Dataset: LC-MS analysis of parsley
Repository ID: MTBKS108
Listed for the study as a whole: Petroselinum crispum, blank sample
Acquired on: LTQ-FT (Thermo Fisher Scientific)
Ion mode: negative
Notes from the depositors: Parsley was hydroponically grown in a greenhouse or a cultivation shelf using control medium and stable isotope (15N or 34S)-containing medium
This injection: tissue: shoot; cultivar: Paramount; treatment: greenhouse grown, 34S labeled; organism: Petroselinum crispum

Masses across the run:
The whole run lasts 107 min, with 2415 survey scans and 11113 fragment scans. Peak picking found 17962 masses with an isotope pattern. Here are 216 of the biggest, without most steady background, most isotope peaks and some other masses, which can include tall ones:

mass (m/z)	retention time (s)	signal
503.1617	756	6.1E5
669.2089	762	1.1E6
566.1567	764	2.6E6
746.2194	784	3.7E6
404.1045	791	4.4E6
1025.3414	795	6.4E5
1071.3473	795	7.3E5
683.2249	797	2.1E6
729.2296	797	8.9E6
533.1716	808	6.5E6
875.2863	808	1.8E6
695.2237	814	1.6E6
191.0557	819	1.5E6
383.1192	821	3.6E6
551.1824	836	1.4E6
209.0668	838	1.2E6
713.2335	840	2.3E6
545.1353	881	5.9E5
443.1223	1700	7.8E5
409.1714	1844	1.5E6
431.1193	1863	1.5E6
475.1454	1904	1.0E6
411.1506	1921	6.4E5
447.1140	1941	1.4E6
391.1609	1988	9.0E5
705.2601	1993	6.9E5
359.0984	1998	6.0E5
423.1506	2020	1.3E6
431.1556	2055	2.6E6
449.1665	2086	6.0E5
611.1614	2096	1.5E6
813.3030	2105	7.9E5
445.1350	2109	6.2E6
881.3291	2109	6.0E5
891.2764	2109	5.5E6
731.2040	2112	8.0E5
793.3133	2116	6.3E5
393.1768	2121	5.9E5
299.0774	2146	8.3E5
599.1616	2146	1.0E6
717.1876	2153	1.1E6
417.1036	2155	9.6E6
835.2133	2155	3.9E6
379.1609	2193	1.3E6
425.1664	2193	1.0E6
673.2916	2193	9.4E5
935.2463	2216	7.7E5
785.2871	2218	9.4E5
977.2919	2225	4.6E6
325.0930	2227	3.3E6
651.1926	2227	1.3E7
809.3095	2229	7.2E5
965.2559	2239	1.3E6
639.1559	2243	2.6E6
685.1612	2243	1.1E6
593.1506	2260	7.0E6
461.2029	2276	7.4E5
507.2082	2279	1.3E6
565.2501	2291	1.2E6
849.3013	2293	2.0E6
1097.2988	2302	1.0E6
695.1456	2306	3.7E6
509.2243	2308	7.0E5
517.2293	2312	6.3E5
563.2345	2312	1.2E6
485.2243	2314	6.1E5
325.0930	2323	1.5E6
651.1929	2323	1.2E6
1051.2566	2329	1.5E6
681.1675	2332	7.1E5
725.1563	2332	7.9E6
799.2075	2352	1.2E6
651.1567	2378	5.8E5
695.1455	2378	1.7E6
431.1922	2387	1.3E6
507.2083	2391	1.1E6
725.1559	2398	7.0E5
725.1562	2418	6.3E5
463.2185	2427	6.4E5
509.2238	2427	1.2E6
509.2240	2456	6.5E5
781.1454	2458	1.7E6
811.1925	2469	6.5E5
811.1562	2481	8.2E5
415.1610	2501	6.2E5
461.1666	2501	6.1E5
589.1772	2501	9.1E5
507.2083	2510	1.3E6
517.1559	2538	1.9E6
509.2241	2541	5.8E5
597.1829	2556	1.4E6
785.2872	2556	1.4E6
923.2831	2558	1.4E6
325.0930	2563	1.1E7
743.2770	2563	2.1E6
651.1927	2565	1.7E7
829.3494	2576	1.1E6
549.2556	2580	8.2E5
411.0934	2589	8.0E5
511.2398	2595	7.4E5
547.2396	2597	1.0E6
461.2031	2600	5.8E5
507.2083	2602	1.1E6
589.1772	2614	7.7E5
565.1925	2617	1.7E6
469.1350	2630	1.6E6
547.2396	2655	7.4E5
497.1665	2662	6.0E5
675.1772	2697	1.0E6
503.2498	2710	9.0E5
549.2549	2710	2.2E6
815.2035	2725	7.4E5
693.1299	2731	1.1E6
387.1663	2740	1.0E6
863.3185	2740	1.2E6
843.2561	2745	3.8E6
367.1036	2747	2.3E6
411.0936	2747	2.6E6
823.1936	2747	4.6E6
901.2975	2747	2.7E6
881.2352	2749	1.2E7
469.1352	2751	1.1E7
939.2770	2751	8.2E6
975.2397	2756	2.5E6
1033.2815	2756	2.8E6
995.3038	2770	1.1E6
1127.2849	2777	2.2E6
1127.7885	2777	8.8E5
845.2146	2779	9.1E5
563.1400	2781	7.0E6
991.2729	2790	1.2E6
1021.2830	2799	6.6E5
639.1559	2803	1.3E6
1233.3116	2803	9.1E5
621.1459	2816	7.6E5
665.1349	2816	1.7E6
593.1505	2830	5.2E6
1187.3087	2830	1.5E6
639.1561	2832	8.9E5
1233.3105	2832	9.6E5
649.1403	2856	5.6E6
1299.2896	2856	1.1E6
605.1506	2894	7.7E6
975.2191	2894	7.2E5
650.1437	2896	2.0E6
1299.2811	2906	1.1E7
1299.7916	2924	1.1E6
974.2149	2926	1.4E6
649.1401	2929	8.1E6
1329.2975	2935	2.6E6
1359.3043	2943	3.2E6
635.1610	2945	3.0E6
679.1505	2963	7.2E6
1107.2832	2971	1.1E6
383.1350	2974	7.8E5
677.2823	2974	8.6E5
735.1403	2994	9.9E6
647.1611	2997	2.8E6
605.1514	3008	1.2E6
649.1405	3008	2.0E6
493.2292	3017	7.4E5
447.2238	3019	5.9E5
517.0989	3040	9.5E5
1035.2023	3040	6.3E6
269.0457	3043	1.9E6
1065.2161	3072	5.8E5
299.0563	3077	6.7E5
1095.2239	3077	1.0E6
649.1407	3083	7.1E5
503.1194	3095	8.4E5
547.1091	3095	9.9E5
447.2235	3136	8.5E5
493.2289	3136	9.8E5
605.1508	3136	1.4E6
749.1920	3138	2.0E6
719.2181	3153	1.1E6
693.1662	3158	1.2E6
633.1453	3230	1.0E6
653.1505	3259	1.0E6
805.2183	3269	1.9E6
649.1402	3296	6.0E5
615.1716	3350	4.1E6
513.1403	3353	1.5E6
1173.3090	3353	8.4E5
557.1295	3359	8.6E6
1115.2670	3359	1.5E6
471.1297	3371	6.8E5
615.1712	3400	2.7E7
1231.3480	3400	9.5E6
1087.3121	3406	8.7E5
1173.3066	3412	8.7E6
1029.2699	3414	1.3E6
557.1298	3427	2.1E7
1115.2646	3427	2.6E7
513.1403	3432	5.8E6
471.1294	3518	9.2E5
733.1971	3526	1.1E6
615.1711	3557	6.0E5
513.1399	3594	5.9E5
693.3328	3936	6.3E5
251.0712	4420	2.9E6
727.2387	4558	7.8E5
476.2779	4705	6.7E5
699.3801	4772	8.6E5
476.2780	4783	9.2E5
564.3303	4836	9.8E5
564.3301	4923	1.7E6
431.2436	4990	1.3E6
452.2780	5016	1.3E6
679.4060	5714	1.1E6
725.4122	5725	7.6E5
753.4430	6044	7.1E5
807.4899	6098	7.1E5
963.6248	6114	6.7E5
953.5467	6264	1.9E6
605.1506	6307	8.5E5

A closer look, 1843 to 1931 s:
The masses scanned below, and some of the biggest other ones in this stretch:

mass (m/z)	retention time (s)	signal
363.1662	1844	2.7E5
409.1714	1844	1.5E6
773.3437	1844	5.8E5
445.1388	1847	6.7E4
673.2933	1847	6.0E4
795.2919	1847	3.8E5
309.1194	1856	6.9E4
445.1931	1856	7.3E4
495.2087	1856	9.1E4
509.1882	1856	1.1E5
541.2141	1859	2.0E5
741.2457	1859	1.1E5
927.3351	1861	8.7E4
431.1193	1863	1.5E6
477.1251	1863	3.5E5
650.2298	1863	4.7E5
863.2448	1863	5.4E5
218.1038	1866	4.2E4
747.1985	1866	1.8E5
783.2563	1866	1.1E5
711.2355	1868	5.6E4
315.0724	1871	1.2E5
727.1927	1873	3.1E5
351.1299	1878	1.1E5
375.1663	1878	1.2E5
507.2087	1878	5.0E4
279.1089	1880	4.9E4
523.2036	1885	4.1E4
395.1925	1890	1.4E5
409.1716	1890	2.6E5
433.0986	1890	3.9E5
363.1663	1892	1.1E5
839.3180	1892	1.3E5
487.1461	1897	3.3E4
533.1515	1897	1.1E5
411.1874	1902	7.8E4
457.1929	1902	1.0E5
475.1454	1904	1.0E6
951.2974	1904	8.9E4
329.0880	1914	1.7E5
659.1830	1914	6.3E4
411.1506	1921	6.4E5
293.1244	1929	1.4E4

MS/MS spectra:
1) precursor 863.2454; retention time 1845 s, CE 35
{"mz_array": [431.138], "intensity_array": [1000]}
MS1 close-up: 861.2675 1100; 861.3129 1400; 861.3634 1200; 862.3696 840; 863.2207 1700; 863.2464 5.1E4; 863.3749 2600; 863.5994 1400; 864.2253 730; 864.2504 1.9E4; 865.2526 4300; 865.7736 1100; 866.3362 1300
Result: Tentative composition C36H47O24-. A better scan would help confirm this.

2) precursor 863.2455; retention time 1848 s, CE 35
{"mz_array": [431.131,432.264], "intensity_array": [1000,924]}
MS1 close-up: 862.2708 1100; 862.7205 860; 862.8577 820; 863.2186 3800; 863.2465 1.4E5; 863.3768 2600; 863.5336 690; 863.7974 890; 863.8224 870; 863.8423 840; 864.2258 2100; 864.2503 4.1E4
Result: Tentative composition C36H47O24-. A better scan would help confirm this.

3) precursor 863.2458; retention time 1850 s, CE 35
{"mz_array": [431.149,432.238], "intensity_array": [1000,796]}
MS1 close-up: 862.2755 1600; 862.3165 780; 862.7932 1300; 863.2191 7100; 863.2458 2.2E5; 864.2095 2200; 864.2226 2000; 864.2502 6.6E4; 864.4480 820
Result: Tentative composition C36H47O24-. A better scan would help confirm this. Estimated probability 0.71.

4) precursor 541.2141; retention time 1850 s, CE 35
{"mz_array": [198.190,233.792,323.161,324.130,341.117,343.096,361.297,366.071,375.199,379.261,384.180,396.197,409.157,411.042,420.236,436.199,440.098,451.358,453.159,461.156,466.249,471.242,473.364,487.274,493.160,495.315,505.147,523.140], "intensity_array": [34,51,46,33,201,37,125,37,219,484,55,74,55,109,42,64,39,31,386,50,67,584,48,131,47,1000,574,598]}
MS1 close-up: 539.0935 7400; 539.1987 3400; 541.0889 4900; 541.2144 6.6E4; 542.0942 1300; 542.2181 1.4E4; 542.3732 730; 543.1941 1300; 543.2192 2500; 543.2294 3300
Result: Tentative composition C22H37O15-. A better scan would help confirm this. Some main peaks are unassigned, so the spectrum may be mixed.

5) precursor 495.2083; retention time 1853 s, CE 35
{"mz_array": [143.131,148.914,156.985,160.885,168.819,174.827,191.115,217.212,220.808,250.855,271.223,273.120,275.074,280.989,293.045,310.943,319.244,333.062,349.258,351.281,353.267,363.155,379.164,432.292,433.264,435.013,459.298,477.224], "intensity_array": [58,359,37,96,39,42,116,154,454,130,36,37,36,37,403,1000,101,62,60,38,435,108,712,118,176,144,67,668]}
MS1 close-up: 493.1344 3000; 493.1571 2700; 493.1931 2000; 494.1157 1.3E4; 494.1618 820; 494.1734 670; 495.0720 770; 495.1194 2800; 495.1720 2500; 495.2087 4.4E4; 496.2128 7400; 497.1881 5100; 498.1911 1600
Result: Tentative composition C21H35O13-. Another ion of the same compound would help confirm this. Some main peaks are unassigned, so the spectrum may be mixed.

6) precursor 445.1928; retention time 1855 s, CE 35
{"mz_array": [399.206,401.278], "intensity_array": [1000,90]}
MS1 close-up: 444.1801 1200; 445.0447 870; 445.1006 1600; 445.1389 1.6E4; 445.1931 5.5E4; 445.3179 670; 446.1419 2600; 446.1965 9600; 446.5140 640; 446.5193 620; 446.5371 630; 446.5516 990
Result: Formula candidates: C25H28F3N2S-, score 0.54. The first would be C25H29F3N2S as [M-H]-.

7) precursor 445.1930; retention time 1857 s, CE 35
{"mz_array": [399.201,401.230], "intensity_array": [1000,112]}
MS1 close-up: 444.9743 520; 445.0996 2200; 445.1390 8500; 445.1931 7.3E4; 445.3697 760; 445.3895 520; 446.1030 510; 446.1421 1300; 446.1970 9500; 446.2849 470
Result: Formula candidates: C27H26FN2O3-, score 0.35.

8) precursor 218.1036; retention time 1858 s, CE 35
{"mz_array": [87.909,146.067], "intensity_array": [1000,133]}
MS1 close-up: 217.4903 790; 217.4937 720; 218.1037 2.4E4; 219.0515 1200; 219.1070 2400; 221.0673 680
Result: Tentative composition C9H16NO5-. A better scan would help confirm this. Some main peaks are unassigned, so the spectrum may be mixed.

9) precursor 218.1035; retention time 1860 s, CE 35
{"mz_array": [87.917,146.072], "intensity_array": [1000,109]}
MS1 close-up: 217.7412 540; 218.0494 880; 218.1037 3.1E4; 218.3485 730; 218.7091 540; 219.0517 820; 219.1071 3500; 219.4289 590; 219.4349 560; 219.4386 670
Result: Tentative composition C9H16NO5-. A better scan would help confirm this. Some main peaks are unassigned, so the spectrum may be mixed.

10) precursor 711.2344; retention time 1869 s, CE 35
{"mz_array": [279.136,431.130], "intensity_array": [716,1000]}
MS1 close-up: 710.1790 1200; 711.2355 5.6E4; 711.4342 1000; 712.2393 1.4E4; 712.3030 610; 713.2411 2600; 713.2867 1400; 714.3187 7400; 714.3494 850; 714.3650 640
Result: Formula candidates: C42H35N2O9-, score 0.23.

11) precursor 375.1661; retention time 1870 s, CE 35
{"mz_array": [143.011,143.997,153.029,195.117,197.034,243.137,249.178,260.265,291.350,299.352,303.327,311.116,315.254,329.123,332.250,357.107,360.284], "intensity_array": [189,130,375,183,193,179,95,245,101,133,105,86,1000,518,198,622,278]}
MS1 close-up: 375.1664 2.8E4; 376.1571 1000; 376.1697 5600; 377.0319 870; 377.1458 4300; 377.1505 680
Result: Tentative composition C17H27O9-. A better scan would help confirm this. Some main peaks are unassigned, so the spectrum may be mixed.

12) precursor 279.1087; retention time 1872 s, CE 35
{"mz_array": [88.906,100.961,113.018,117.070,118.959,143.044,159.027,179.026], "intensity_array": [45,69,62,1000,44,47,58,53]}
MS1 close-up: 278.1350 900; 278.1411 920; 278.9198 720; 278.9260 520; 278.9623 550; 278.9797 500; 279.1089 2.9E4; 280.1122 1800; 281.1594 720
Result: Formula candidates: C11H19O8-, score 0.51. The first would be C11H20O8 as [M-H]-.

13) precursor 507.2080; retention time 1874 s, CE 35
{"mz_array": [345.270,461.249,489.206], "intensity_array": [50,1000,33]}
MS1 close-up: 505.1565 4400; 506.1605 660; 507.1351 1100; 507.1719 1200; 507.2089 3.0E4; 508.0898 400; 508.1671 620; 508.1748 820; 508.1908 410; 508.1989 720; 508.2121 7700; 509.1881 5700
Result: Tentative composition C22H35O13-. A better scan would help confirm this. Some main peaks are unassigned, so the spectrum may be mixed.

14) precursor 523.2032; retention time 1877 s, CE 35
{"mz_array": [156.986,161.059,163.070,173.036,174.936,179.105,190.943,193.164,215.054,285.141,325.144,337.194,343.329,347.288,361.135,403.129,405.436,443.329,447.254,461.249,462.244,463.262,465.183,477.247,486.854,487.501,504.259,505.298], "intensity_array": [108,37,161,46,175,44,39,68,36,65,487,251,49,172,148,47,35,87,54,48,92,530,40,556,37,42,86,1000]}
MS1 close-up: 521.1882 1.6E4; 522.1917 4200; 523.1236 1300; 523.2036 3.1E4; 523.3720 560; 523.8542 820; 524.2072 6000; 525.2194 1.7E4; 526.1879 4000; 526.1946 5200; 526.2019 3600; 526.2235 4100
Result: Tentative composition C22H35O14-. A better scan would help confirm this. Some main peaks are unassigned, so the spectrum may be mixed.

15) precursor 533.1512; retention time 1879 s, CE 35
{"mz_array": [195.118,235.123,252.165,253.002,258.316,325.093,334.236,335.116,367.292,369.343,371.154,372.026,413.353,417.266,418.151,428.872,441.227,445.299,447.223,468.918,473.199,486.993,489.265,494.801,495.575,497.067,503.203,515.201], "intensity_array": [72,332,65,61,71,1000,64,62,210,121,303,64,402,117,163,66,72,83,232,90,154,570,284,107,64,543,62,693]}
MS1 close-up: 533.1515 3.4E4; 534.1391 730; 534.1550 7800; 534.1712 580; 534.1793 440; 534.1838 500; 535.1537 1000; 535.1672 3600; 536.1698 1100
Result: Tentative composition C22H29O15-. Some main peaks are unassigned, so the spectrum may be mixed.

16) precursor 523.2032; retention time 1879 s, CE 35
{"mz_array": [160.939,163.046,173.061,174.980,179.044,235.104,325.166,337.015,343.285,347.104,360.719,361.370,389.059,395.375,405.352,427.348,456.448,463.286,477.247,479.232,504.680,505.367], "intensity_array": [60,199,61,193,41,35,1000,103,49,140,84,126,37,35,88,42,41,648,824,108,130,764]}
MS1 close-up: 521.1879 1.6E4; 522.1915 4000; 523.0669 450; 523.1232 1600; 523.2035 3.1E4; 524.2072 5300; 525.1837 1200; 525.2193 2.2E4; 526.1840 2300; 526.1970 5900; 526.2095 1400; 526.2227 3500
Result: Tentative composition C22H35O14-. A better scan would help confirm this. Some main peaks are unassigned, so the spectrum may be mixed.

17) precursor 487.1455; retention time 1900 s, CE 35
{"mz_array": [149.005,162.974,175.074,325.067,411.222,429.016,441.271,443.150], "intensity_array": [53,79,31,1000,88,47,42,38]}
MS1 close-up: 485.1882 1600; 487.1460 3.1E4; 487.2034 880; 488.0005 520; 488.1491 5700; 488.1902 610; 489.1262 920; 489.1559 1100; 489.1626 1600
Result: Tentative composition C21H27O13-. A better scan would help confirm this. Some main peaks are unassigned, so the spectrum may be mixed.

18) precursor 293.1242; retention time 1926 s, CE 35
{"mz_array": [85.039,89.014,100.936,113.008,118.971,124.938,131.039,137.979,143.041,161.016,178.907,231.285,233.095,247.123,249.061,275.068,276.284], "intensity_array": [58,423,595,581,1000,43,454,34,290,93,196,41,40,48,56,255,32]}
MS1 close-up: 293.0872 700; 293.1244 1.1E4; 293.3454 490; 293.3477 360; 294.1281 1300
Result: Tentative composition C12H21O8-. Some main peaks are unassigned, so the spectrum may be mixed.

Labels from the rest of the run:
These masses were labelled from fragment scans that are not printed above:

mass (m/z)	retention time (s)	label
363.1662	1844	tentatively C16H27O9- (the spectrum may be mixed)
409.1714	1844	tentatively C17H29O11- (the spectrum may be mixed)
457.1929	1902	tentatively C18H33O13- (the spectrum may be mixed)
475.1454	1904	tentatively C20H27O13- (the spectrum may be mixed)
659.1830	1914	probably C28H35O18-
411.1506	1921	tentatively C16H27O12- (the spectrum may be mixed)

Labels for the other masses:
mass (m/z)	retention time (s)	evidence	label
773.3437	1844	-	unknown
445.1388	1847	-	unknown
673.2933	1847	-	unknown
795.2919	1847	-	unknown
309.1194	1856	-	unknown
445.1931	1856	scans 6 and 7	unknown
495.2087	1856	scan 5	tentatively C21H35O13- (the spectrum may be mixed)
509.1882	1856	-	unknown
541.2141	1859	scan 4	tentatively C22H37O15- (the spectrum may be mixed)
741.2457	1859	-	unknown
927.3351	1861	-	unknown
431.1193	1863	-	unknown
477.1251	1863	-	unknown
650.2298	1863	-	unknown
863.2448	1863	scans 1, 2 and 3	tentatively C36H47O24-
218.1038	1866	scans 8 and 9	tentatively C9H16NO5- (the spectrum may be mixed)
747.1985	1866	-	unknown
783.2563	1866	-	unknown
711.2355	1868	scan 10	unknown
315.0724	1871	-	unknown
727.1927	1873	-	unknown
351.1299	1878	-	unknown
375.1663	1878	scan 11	tentatively C17H27O9- (the spectrum may be mixed)
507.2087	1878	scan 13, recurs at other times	tentatively C22H35O13- (the spectrum may be mixed) (perhaps background, or a peak's tail)
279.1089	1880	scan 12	unknown
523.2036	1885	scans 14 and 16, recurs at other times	tentatively C22H35O14- (the spectrum may be mixed) (perhaps background, or a peak's tail)
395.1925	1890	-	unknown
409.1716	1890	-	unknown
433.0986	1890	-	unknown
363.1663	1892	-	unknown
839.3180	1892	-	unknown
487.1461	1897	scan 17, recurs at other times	tentatively C21H27O13- (the spectrum may be mixed) (perhaps background, or a peak's tail)
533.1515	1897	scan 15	tentatively C22H29O15- (the spectrum may be mixed)
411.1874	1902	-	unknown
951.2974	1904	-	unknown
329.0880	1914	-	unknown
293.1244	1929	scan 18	tentatively C12H21O8- (the spectrum may be mixed)